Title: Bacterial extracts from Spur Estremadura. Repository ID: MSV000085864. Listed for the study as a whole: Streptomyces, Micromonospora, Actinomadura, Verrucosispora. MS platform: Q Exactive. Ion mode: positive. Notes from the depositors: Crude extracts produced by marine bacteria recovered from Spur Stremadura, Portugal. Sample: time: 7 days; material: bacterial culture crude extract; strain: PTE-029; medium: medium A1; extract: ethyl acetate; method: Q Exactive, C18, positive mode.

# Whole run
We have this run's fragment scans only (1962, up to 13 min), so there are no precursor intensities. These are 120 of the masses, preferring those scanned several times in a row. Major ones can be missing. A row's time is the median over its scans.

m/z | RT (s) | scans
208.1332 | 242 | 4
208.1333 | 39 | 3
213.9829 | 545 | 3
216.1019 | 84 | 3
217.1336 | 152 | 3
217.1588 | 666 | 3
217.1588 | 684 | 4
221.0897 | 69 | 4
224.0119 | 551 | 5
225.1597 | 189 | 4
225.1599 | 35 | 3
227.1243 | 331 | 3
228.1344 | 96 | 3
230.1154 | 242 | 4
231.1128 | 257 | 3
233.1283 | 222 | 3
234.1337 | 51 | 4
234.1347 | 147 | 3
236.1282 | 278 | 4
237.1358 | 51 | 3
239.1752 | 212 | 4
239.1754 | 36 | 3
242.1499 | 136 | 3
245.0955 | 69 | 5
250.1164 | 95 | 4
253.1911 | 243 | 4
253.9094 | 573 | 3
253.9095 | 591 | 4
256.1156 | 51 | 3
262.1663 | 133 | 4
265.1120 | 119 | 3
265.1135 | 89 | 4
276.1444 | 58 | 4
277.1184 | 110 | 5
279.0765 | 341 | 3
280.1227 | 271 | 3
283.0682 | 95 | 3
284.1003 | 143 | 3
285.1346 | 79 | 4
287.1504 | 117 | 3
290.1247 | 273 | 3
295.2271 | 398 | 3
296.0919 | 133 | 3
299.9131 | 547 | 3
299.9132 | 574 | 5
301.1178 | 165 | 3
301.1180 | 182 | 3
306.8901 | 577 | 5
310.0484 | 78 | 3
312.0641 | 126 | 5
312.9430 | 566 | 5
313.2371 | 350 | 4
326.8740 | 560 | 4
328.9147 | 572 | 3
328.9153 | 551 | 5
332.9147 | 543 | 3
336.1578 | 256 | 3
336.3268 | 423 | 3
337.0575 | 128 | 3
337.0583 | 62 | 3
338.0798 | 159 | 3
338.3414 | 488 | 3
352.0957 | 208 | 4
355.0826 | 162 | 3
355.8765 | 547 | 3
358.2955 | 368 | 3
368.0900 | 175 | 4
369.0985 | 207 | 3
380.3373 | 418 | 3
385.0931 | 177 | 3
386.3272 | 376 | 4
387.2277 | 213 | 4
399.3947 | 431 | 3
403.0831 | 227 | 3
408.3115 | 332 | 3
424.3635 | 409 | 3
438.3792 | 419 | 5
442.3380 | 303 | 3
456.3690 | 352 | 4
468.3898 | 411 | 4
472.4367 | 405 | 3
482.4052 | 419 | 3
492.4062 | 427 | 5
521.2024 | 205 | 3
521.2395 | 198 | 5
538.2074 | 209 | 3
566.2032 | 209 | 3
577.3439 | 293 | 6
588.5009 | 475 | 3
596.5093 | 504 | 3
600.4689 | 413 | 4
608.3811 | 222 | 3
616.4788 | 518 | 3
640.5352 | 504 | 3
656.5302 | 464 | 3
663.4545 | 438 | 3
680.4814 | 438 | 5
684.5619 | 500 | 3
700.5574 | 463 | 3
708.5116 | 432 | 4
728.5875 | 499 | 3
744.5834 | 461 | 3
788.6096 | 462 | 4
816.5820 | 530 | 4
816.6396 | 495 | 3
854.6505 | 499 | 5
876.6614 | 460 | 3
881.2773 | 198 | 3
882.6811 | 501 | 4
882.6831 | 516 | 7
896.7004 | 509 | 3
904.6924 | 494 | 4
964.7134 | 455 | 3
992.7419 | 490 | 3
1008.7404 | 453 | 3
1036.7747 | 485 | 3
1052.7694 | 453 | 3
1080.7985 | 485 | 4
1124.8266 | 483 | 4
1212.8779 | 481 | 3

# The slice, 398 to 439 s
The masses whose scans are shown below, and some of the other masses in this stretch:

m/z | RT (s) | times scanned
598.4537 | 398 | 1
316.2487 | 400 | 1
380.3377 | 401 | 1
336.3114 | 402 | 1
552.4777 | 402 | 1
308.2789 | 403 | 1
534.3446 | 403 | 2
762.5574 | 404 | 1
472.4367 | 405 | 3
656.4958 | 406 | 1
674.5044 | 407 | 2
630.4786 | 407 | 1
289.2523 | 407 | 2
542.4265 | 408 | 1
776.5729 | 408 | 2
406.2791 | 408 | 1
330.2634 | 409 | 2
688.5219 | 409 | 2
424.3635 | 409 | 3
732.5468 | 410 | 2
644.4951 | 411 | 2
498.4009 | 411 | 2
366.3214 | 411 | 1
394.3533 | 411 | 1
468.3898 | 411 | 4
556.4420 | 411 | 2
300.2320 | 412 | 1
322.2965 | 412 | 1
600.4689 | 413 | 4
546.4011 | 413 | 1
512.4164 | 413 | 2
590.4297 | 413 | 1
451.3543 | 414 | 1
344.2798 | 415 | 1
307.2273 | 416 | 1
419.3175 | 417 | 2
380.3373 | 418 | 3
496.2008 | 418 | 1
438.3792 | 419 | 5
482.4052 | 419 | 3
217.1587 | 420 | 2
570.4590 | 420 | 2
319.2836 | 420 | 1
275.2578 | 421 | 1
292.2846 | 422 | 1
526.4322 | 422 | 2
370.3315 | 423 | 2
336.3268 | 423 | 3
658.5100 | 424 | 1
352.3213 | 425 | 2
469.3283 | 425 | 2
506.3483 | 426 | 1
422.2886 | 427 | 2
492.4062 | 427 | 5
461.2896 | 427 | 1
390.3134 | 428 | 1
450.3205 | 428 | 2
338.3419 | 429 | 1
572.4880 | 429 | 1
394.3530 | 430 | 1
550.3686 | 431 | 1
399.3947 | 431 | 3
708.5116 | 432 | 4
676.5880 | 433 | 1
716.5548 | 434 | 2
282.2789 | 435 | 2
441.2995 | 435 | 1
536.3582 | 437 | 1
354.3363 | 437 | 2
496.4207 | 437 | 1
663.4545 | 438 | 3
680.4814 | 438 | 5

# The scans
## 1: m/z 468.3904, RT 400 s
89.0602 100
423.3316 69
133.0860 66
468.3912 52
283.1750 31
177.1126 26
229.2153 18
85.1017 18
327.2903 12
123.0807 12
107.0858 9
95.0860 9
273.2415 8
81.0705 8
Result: Likely formula C24H50O7 ([M+NH4]+, ion C24H54NO7+).
Peaks:
- m/z 468.3912 precursor
- m/z 423.3316 C22H47O7+ loss of C2H7N
- m/z 283.1750 C12H27O7+
- m/z 229.2153 C14H29O2+
- m/z 123.0807 C8H11O+
- m/z 107.0858 C8H11+
- m/z 95.0860 C7H11+
- m/z 85.1017 C6H13+
- m/z 81.0705 C6H9+
Ranked candidates for C24H50O7 [M+NH4]+:
- Hexaethylene glycol monododecyl ether, CCCCCCCCCCCCOCCOCCOCCOCCOCCOCCO: 0.35
- CCCCCCCCCCOCCOCCOCCOCCOCCOCCOCC: 0.15
- not listed: 0.50

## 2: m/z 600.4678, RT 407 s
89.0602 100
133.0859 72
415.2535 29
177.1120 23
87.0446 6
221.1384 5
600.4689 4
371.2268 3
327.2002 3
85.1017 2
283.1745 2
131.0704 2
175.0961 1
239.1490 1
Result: [M+NH4]+ of C30H62O10; probably Polidocanol, CCCCCCCCCCCCOCCOCCOCCOCCOCCOCCOCCOCCOCCO or a near isomer. Likely class: Organooxygen compounds.
Peaks:
- m/z 600.4689 precursor
- m/z 415.2535 C18H39O10+
- m/z 221.1384 C10H21O5+
- m/z 177.1120 C8H17O4+
- m/z 133.0859 C6H13O3+
- m/z 89.0602 C4H9O2+
- m/z 87.0446 C4H7O2+

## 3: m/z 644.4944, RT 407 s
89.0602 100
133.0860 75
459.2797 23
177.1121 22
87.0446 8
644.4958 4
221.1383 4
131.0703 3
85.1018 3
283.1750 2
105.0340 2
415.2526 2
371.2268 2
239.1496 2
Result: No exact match. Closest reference: Polidocanol, CCCCCCCCCCCCOCCOCCOCCOCCOCCOCCOCCOCCOCCO ([M+NH4]+ 600.4681), shifted by +44.0262 (+C2H4O). Formula C32H66O11, [M+NH4]+. The scaffold is a hypothesis.
Peaks:
- m/z 644.4958 precursor
- m/z 459.2797 C20H43O11+
- m/z 415.2526 C18H39O10+
- m/z 371.2268 C16H35O9+
- m/z 283.1750 C12H27O7+
- m/z 239.1496 C10H23O6+
- m/z 221.1383 C10H21O5+
- m/z 177.1121 C8H17O4+
- m/z 133.0860 C6H13O3+
- m/z 131.0703 C6H11O3+
- m/z 89.0602 C4H9O2+
- m/z 87.0446 C4H7O2+
- m/z 85.1018 C6H13+

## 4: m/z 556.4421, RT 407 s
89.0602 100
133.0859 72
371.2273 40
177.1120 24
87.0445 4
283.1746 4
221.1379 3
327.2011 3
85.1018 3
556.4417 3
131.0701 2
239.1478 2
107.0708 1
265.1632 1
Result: [M+NH4]+ of C28H58O9; probably Octaethylene glycol monododecyl ether, CCCCCCCCCCCCOCCOCCOCCOCCOCCOCCOCCOCCO or a near isomer. Likely class: Organooxygen compounds.
Peaks:
- m/z 556.4417 precursor
- m/z 371.2273 C16H35O9+
- m/z 177.1120 C8H17O4+
- m/z 133.0859 C6H13O3+
- m/z 89.0602 C4H9O2+
- m/z 87.0445 C4H7O2+

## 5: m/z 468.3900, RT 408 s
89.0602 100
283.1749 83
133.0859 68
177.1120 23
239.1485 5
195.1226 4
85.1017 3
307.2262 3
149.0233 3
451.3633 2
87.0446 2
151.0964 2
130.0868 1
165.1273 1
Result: Likely formula C24H50O7 ([M+NH4]+, ion C24H54NO7+). Likely class: Organooxygen compounds.
Peaks:
- m/z 283.1749 C12H27O7+
- m/z 239.1485 C10H23O6+
- m/z 195.1226 C8H19O5+
Ranked candidates for C24H50O7 [M+NH4]+:
- Hexaethylene glycol monododecyl ether, CCCCCCCCCCCCOCCOCCOCCOCCOCCOCCO: 0.38
- CCCCCCCCCCC(C)OCCOCCOCCOCCOCCOCCO (in silico): 0.05
- not listed: 0.57

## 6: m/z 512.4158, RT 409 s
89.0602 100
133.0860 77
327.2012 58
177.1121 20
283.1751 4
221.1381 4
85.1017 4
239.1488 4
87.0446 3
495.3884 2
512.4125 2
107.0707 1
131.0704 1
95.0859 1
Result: Likely formula C26H54O8 ([M+NH4]+, ion C26H58NO8+). Likely class: Organooxygen compounds.
Peaks:
- m/z 512.4125 precursor
- m/z 327.2012 C14H31O8+
- m/z 283.1751 C12H27O7+
- m/z 177.1121 C8H17O4+
- m/z 133.0860 C6H13O3+
- m/z 89.0602 C4H9O2+

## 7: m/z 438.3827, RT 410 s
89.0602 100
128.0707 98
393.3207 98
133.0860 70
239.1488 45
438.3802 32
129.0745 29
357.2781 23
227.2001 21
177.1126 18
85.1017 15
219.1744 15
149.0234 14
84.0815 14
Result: Low-mass fragments fit 133.0860 C6H13O3+, 128.0707 C6H10NO2+, 89.0602 C4H9O2+, 85.1017 C6H13+, 84.0815 C5H10N+. Commonly read as 133.0860 (polyethylene glycol unit), 89.0602 (polyethylene glycol unit), though other structures fit. No confident formula. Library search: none.

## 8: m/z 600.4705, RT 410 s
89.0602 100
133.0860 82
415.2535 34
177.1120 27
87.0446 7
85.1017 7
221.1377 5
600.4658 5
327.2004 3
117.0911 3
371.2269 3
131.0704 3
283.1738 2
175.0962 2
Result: [M+NH4]+ of C30H62O10; probably Polidocanol, CCCCCCCCCCCCOCCOCCOCCOCCOCCOCCOCCOCCOCCO or a near isomer. Likely class: Organooxygen compounds.
Peaks:
- m/z 600.4658 precursor
- m/z 415.2535 C18H39O10+
- m/z 221.1377 C10H21O5+
- m/z 177.1120 C8H17O4+
- m/z 133.0860 C6H13O3+
- m/z 89.0602 C4H9O2+
- m/z 87.0446 C4H7O2+
- m/z 85.1017 C6H13+

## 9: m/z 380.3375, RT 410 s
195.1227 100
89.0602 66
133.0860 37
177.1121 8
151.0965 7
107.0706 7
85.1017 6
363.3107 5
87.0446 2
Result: [M+NH4]+ of C20H42O5; a weak lead is 3,6,9,12-Tetraoxatetracosan-1-ol, CCCCCCCCCCCCOCCOCCOCCOCCO or something close to it. Likely class: Organooxygen compounds.
Peaks:
- m/z 363.3107 C20H43O5+ loss of NH3
- m/z 195.1227 C8H19O5+
- m/z 151.0965 C6H15O4+
- m/z 107.0706 C4H11O3+
- m/z 85.1017 C6H13+

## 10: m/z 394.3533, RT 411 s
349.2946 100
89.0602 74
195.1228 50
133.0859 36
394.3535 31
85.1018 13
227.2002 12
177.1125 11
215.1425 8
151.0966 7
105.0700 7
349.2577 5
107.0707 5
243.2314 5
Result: [M+NH4]+ of C21H44O5; a weak lead is 2-[2-[2-(2-tridecoxyethoxy)ethoxy]ethoxy]ethanol, CCCCCCCCCCCCCOCCOCCOCCOCCO or something close to it. Likely class: Organooxygen compounds.
Peaks:
- m/z 394.3535 precursor
- m/z 349.2946 C19H41O5+ loss of C2H7N
- m/z 195.1228 C8H19O5+
- m/z 151.0966 C6H15O4+
- m/z 107.0707 C4H11O3+
- m/z 105.0700 C8H9+
- m/z 85.1018 C6H13+
Ranked candidates for C21H44O5 [M+NH4]+:
- 2-[2-[2-(2-tridecoxyethoxy)ethoxy]ethoxy]ethanol, CCCCCCCCCCCCCOCCOCCOCCOCCO: 0.41
- not listed: 0.59

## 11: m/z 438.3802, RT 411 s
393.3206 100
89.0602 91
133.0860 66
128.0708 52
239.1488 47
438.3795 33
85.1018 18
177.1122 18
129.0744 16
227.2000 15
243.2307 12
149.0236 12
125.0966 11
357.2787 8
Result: Ion formula C23H52NO6+; adduct and structure open. Likely class: Organooxygen compounds.
Peaks:
- m/z 438.3795 precursor
- m/z 393.3206 C21H45O6+ loss of C2H7N
- m/z 239.1488 C10H23O6+
- m/z 227.2000 C14H27O2+
- m/z 125.0966 C8H13O+
- m/z 85.1018 C6H13+

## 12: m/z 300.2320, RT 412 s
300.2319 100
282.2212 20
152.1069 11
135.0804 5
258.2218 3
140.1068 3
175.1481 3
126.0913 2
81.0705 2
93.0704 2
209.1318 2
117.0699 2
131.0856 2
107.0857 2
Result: Ion formula C20H30NO+; adduct and structure open.
Peaks:
- m/z 300.2319 precursor
- m/z 282.2212 C20H28N+ loss of H2O
- m/z 258.2218 C18H28N+ loss of C2H2O
- m/z 175.1481 C13H19+
- m/z 152.1069 C9H14NO+
- m/z 140.1068 C8H14NO+
- m/z 135.0804 C9H11O+
- m/z 131.0856 C10H11+
- m/z 126.0913 C7H12NO+
- m/z 117.0699 C9H9+
- m/z 107.0857 C8H11+
- m/z 93.0704 C7H9+
- m/z 81.0705 C6H9+

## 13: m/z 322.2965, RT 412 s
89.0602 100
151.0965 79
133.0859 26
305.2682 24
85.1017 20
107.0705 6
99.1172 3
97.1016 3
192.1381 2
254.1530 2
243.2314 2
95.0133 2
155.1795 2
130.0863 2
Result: [M+NH4]+ of C17H36O4; a weak lead is 2-[2-(2-undecoxyethoxy)ethoxy]ethanol, CCCCCCCCCCCOCCOCCOCCO or something close to it. Likely class: Organooxygen compounds.
Peaks:
- m/z 305.2682 C17H37O4+ loss of NH3
- m/z 151.0965 C6H15O4+
- m/z 107.0705 C4H11O3+
- m/z 85.1017 C6H13+

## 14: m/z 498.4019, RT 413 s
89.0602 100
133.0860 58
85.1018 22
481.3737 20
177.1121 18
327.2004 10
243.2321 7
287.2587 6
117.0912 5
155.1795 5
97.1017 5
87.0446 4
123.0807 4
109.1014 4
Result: [M+NH4]+ of C25H52O8; a weak lead is CCCCCCCCCCCOCCOCCOCCOCCOCCOCCOCCO or something close to it. Likely class: Organooxygen compounds.
Peaks:
- m/z 481.3737 C25H53O8+ loss of NH3
- m/z 327.2004 C14H31O8+
- m/z 243.2321 C15H31O2+
- m/z 177.1121 C8H17O4+
- m/z 155.1795 C11H23+
- m/z 133.0860 C6H13O3+
- m/z 117.0912 C6H13O2+
- m/z 97.1017 C7H13+
- m/z 89.0602 C4H9O2+
- m/z 87.0446 C4H7O2+
- m/z 85.1018 C6H13+

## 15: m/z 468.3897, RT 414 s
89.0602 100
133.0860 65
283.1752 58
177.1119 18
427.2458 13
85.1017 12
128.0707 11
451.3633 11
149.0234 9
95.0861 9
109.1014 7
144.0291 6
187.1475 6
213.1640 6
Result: Likely formula C24H50O7 ([M+NH4]+, ion C24H54NO7+). Likely class: Organooxygen compounds.
Peaks:
- m/z 451.3633 C24H51O7+ loss of NH3
- m/z 283.1752 C12H27O7+
- m/z 213.1640 C16H21+
- m/z 187.1475 C14H19+
- m/z 109.1014 C8H13+
- m/z 95.0861 C7H11+
- m/z 85.1017 C6H13+
Ranked candidates for C24H50O7 [M+NH4]+:
- Hexaethylene glycol monododecyl ether, CCCCCCCCCCCCOCCOCCOCCOCCOCCOCCO: 0.38
- CCCCCCCCCCC(C)OCCOCCOCCOCCOCCOCCO (in silico): 0.05
- not listed: 0.57

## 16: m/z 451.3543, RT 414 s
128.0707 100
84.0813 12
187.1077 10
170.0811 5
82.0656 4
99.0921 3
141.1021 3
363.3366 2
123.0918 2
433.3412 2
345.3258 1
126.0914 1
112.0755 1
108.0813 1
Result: Best ion formula, uncertain: C26H47N2O4+.
Peaks:
- m/z 187.1077 C8H15N2O3+
- m/z 170.0811 C8H12NO3+
- m/z 128.0707 C6H10NO2+
- m/z 84.0813 C5H10N+

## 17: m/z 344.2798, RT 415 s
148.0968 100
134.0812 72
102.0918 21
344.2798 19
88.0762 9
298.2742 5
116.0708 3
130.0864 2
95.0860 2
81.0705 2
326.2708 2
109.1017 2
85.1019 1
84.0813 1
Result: Ion formula C19H38NO4+; adduct and structure open.
Peaks:
- m/z 344.2798 precursor
- m/z 298.2742 C18H36NO2+ loss of CH2O2
- m/z 148.0968 C6H14NO3+
- m/z 134.0812 C5H12NO3+
- m/z 102.0918 C5H12NO+
- m/z 88.0762 C4H10NO+

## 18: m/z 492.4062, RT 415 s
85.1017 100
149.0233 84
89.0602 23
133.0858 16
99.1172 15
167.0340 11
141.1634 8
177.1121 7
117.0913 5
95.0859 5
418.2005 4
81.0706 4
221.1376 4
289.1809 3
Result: Likely formula C30H50O4 ([M+NH4]+, ion C30H54NO4+). Likely class: Benzene and substituted derivatives.
Peaks:
- m/z 167.0340 C8H7O4+
- m/z 149.0233 C8H5O3+
- m/z 141.1634 C10H21+
- m/z 117.0913 C6H13O2+
- m/z 99.1172 C7H15+
- m/z 95.0859 C7H11+
- m/z 85.1017 C6H13+
- m/z 81.0706 C6H9+
Ranked candidates for C30H50O4 [M+NH4]+:
- Diundecyl phthalate, CCCCCCCCCCCOC(=O)c1ccccc1C(=O)OCCCCCCCCCCC: 0.04
- bis(9-methyldecyl) benzene-1,4-dicarboxylate, CC(C)CCCCCCCCOC(=O)c1ccc(C(=O)OCCCCCCCCC(C)C)cc1: 0.03
- CCCCCCCCCCCCOC(=O)c1ccc(C(=O)OCCCCCCCCCC)cc1 (in silico): 0.03
- not listed: 0.90

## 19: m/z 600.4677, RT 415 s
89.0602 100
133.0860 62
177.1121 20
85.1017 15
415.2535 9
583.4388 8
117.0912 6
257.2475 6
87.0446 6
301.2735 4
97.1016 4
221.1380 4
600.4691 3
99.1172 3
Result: [M+NH4]+, C30H62O10, OCCOCCOCCOCCOCCOCCOCCOCCOCCOCCCCCCCCCCCC, Polidocanol [level 2] The spectrum does not place double bonds or branches. Compound class: Organic oxygen compounds > Organooxygen compounds.
Peaks:
- m/z 600.4691 precursor
- m/z 583.4388 C30H63O10+ loss of NH3
- m/z 415.2535 C18H39O10+
- m/z 301.2735 C18H37O3+
- m/z 257.2475 C16H33O2+
- m/z 221.1380 C10H21O5+
- m/z 177.1121 C8H17O4+
- m/z 133.0860 C6H13O3+
- m/z 117.0912 C6H13O2+
- m/z 99.1172 C7H15+
- m/z 97.1016 C7H13+
- m/z 89.0602 C4H9O2+
- m/z 87.0446 C4H7O2+
- m/z 85.1017 C6H13+

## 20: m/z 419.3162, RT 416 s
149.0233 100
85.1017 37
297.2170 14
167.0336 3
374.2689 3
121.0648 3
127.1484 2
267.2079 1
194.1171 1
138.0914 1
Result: [M+H]+ of C26H42O4; a weak lead is Diisononyl phthalate, CC(C)CCCCCCOC(=O)c1ccccc1C(=O)OCCCCCCC(C)C or something close to it. Likely class: Benzene and substituted derivatives. This scan alone may not settle the call.
Peaks:
- m/z 149.0233 C8H5O3+
- m/z 85.1017 C6H13+

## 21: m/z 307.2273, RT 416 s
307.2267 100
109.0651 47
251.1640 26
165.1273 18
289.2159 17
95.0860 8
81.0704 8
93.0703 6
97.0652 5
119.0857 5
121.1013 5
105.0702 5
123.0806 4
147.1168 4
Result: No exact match. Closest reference: FA 18:3 ([M+H]+ 279.2319), shifted by +27.9949 (+CO). That gives C19H30O3 ([M+H]+). Treat the relationship as a lead only.
Peaks:
- m/z 307.2267 precursor
- m/z 289.2159 C19H29O2+ loss of H2O
- m/z 251.1640 C15H23O3+ loss of C4H8
- m/z 165.1273 C11H17O+
- m/z 147.1168 C11H15+
- m/z 123.0806 C8H11O+
- m/z 121.1013 C9H13+
- m/z 119.0857 C9H11+
- m/z 109.0651 C7H9O+
- m/z 105.0702 C8H9+
- m/z 97.0652 C6H9O+
- m/z 95.0860 C7H11+
- m/z 93.0703 C7H9+
- m/z 81.0704 C6H9+

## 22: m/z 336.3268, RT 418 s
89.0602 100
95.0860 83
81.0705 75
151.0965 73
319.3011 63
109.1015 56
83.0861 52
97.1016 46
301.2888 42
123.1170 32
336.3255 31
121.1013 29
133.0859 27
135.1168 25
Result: Best ion formula, uncertain: C22H42NO+.
Peaks:
- m/z 336.3255 precursor
- m/z 319.3011 C22H39O+ loss of NH3
- m/z 301.2888 C22H37+ loss of H2O + NH3
- m/z 135.1168 C10H15+
- m/z 123.1170 C9H15+
- m/z 121.1013 C9H13+
- m/z 109.1015 C8H13+
- m/z 97.1016 C7H13+
- m/z 95.0860 C7H11+
- m/z 83.0861 C6H11+
- m/z 81.0705 C6H9+

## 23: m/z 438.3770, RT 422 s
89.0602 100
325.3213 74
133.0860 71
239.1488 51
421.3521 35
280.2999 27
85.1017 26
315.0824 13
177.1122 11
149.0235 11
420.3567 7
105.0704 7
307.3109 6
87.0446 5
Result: Likely formula C23H48O6 ([M+NH4]+, ion C23H52NO6+). Likely class: Organooxygen compounds. This scan alone may not settle the call.
Peaks:
- m/z 421.3521 C23H49O6+ loss of NH3
- m/z 239.1488 C10H23O6+
- m/z 105.0704 C8H9+
- m/z 87.0446 C4H7O2+
- m/z 85.1017 C6H13+
Ranked candidates for C23H48O6 [M+NH4]+:
- 2-[2-[2-[2-(2-tridecoxyethoxy)ethoxy]ethoxy]ethoxy]ethanol, CCCCCCCCCCCCCOCCOCCOCCOCCOCCO: 0.24
- not listed: 0.76

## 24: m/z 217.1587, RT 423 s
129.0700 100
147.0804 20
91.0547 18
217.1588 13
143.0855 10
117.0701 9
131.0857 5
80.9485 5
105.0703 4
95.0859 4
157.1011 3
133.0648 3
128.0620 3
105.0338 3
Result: [M+H]+ of C15H20O; a weak lead is alpha-hexylcinnamaldehyde, CCCCCCC(C=O)=Cc1ccccc1 or something close to it. Likely class: Cinnamaldehydes.
Peaks:
- m/z 217.1588 precursor
- m/z 147.0804 C10H11O+ loss of C5H10
- m/z 143.0855 C11H11+ loss of C4H10O
- m/z 131.0857 C10H11+ loss of C5H10O
- m/z 129.0700 C10H9+ loss of C5H12O
- m/z 117.0701 C9H9+
- m/z 91.0547 C7H7+
Ranked candidates for C15H20O [M+H]+:
- alpha-hexylcinnamaldehyde, CCCCCCC(C=O)=Cc1ccccc1: 0.46
- not listed: 0.54

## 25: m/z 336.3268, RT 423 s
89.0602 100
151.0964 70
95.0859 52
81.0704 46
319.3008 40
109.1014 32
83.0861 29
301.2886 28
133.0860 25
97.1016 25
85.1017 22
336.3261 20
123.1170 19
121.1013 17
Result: Best ion formula, uncertain: C22H42NO+.
Peaks:
- m/z 336.3261 precursor
- m/z 319.3008 C22H39O+ loss of NH3
- m/z 301.2886 C22H37+ loss of H2O + NH3
- m/z 123.1170 C9H15+
- m/z 121.1013 C9H13+
- m/z 109.1014 C8H13+
- m/z 97.1016 C7H13+
- m/z 95.0859 C7H11+
- m/z 85.1017 C6H13+
- m/z 83.0861 C6H11+
- m/z 81.0704 C6H9+

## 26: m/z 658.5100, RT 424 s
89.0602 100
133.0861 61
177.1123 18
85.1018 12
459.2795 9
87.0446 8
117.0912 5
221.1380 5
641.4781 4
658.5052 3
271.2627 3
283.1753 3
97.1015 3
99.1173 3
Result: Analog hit: Polidocanol | CCCCCCCCCCCCOCCOCCOCCOCCOCCOCCOCCOCCOCCO | [M+NH4]+ | delta +58.0419 | +C3H6O. That gives C33H68O11 ([M+NH4]+). The link is tentative.
Peaks:
- m/z 658.5052 precursor
- m/z 283.1753 C12H27O7+
- m/z 271.2627 C17H35O2+
- m/z 221.1380 C10H21O5+
- m/z 177.1123 C8H17O4+
- m/z 133.0861 C6H13O3+
- m/z 117.0912 C6H13O2+
- m/z 99.1173 C7H15+
- m/z 97.1015 C7H13+
- m/z 89.0602 C4H9O2+
- m/z 87.0446 C4H7O2+
- m/z 85.1018 C6H13+

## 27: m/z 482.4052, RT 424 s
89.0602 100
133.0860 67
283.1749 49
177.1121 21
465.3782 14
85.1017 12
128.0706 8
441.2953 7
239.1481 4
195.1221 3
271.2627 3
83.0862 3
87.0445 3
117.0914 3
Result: Likely formula C25H52O7 ([M+NH4]+, ion C25H56NO7+). Likely class: Organooxygen compounds.
Peaks:
- m/z 465.3782 C25H53O7+ loss of NH3
- m/z 283.1749 C12H27O7+
- m/z 239.1481 C10H23O6+
- m/z 85.1017 C6H13+
Ranked candidates for C25H52O7 [M+NH4]+:
- CCCCCCCCCCCCCOCCOCCOCCOCCOCCOCCO: 0.27
- CCCCCCCCCCCC(C)OCCOCCOCCOCCOCCOCCO (in silico): 0.08
- not listed: 0.65

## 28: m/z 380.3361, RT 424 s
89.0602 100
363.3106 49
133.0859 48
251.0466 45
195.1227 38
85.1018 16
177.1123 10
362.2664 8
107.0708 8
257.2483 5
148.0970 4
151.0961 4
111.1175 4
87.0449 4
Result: [M+NH4]+ of C20H42O5; probably 3,6,9,12-Tetraoxatetracosan-1-ol, CCCCCCCCCCCCOCCOCCOCCOCCO or a near isomer. Likely class: Organooxygen compounds.
Peaks:
- m/z 363.3106 C20H43O5+ loss of NH3
- m/z 195.1227 C8H19O5+
- m/z 107.0708 C4H11O3+
- m/z 85.1018 C6H13+

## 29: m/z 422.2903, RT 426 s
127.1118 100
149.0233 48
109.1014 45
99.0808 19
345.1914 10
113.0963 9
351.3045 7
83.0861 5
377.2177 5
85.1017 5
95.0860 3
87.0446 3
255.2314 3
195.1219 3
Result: Best ion formula, uncertain: C24H40NO5+.
Peaks:
- m/z 149.0233 C8H5O3+
- m/z 127.1118 C8H15O+
- m/z 113.0963 C7H13O+
- m/z 109.1014 C8H13+
- m/z 99.0808 C6H11O+
- m/z 85.1017 C6H13+
- m/z 83.0861 C6H11+

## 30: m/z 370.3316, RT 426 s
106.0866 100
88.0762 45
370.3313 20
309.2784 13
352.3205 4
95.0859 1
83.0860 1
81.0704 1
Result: Probably FA 18:1 amide of diethanolamine, C22H43NO3, as [M+H]+.
Peaks:
- m/z 370.3313 precursor
- m/z 309.2784 C20H37O2+ loss of C2H7NO
- m/z 106.0866 C4H12NO2+
- m/z 88.0762 C4H10NO+

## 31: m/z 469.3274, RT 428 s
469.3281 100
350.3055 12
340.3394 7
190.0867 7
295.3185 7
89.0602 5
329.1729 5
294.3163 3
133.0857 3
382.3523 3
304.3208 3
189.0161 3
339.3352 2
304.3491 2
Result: Best ion formula, uncertain: C28H46NaO4+. This scan alone may not settle the call.

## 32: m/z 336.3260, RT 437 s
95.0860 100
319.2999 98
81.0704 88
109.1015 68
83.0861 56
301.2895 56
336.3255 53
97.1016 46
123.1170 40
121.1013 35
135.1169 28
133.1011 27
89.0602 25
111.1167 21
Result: Ion formula C22H42NO+; adduct and structure open.
Peaks:
- m/z 336.3255 precursor
- m/z 319.2999 C22H39O+ loss of NH3
- m/z 301.2895 C22H37+ loss of H2O + NH3
- m/z 135.1169 C10H15+
- m/z 133.1011 C10H13+
- m/z 123.1170 C9H15+
- m/z 121.1013 C9H13+
- m/z 111.1167 C8H15+
- m/z 109.1015 C8H13+
- m/z 97.1016 C7H13+
- m/z 95.0860 C7H11+
- m/z 83.0861 C6H11+
- m/z 81.0704 C6H9+

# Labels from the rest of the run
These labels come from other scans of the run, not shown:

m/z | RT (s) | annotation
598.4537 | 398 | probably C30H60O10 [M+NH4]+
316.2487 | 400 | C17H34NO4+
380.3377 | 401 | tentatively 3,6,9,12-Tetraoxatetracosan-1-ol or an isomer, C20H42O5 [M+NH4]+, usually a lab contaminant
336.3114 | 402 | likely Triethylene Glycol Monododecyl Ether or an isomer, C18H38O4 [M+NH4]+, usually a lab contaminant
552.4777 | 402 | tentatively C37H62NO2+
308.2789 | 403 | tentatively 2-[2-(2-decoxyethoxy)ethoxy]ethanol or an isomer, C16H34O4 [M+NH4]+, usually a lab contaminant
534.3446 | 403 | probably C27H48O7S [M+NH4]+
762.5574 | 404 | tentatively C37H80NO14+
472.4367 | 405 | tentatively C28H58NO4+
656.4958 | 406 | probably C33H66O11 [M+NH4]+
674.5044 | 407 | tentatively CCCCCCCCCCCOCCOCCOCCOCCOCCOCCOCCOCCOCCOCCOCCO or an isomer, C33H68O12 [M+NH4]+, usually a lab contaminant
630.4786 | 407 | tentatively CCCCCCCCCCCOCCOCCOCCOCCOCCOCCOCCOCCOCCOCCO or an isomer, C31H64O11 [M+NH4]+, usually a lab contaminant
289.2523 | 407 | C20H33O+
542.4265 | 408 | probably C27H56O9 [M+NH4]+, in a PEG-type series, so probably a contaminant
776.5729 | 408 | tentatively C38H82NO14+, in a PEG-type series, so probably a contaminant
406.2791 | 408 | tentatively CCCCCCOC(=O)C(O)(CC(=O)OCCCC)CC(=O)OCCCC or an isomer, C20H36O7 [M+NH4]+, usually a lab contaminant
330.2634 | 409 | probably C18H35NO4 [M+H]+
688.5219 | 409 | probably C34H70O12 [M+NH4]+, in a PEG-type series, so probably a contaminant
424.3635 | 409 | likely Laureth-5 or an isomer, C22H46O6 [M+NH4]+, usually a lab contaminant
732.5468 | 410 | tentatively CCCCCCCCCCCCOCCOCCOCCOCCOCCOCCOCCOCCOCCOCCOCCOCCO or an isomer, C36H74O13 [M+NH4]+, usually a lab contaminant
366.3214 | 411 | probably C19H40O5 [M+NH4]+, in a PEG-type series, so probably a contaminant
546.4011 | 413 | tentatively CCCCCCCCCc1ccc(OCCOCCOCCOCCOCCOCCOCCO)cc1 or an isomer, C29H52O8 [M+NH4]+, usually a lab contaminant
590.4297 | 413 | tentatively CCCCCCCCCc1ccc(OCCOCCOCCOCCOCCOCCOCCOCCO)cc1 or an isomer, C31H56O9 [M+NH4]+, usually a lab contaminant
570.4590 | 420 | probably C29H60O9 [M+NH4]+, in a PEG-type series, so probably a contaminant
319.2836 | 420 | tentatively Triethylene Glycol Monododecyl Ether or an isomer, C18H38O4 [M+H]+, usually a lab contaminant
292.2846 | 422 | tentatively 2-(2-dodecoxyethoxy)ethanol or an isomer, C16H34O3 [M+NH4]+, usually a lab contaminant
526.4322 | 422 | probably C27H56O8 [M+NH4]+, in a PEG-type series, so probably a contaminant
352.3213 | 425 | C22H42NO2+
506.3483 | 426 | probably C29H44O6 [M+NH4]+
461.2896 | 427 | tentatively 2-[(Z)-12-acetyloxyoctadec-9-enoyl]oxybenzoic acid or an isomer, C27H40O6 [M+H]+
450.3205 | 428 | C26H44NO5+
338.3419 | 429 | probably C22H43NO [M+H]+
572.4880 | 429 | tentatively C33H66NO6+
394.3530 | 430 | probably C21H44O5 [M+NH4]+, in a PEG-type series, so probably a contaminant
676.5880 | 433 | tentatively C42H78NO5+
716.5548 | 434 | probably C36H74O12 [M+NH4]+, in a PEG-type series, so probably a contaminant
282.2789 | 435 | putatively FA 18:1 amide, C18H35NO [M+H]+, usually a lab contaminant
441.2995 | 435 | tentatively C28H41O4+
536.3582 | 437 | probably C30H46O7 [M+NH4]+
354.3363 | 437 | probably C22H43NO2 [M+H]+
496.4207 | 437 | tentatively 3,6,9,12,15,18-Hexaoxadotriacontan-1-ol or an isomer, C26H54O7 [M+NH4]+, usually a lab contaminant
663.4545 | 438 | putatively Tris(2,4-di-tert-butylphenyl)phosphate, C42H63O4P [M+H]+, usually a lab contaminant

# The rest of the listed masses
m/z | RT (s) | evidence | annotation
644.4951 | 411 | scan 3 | probably C32H66O11 [M+NH4]+, in a PEG-type series, so probably a contaminant
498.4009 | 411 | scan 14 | tentatively CCCCCCCCCCCOCCOCCOCCOCCOCCOCCOCCO or an isomer, C25H52O8 [M+NH4]+, usually a lab contaminant
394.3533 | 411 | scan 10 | tentatively 2-[2-[2-(2-tridecoxyethoxy)ethoxy]ethoxy]ethanol or an isomer, C21H44O5 [M+NH4]+, usually a lab contaminant
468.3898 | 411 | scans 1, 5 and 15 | probably C24H50O7 [M+NH4]+, in a PEG-type series, so probably a contaminant
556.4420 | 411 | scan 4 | likely Octaethylene glycol monododecyl ether or an isomer, C28H58O9 [M+NH4]+, usually a lab contaminant
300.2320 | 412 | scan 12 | C20H30NO+
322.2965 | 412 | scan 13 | tentatively 2-[2-(2-undecoxyethoxy)ethoxy]ethanol or an isomer, C17H36O4 [M+NH4]+, usually a lab contaminant
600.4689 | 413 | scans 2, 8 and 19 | likely Polidocanol or an isomer, C30H62O10 [M+NH4]+, usually a lab contaminant
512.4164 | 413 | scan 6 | probably C26H54O8 [M+NH4]+, in a PEG-type series, so probably a contaminant
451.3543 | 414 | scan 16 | tentatively C26H47N2O4+
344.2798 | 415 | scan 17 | C19H38NO4+
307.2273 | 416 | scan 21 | probably C19H30O3 [M+H]+
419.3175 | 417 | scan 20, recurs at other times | tentatively Diisononyl phthalate or an isomer, C26H42O4 [M+H]+, usually a lab contaminant (perhaps background, or a peak's tail)
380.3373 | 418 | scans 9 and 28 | likely 3,6,9,12-Tetraoxatetracosan-1-ol or an isomer, C20H42O5 [M+NH4]+, usually a lab contaminant
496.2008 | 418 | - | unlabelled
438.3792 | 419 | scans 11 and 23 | probably C23H48O6 [M+NH4]+, in a PEG-type series, so probably a contaminant
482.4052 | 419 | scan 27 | probably C25H52O7 [M+NH4]+, in a PEG-type series, so probably a contaminant
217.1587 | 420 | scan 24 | tentatively alpha-hexylcinnamaldehyde or an isomer, C15H20O [M+H]+
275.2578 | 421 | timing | probably [M+H]+ of the molecule that gives 292.2846 (tentatively 2-(2-dodecoxyethoxy)ethanol or an isomer), usually a lab contaminant
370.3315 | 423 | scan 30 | likely FA 18:1 amide of diethanolamine, C22H43NO3 [M+H]+, usually a lab contaminant
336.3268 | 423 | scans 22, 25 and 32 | tentatively C22H42NO+
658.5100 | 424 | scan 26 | probably C33H68O11 [M+NH4]+
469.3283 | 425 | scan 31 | tentatively C28H46NaO4+
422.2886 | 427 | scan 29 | tentatively C24H40NO5+
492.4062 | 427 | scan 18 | probably C30H50O4 [M+NH4]+
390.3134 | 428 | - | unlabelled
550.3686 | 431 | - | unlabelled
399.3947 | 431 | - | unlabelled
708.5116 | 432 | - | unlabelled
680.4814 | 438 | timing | probably [M+NH4]+ of the molecule that gives 663.4545 (putatively Tris(2,4-di-tert-butylphenyl)phosphate), usually a lab contaminant

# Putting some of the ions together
- At 422 s, 2 masses probably come from one molecule, tentatively 2-(2-dodecoxyethoxy)ethanol or an isomer (C16H34O3), usually a lab contaminant: 292.2846 [M+NH4]+ and 275.2578 [M+H]+.
- At 438 s, 2 masses probably come from one molecule, putatively Tris(2,4-di-tert-butylphenyl)phosphate (C42H63O4P), usually a lab contaminant: 663.4545 [M+H]+ and 680.4814 [M+NH4]+.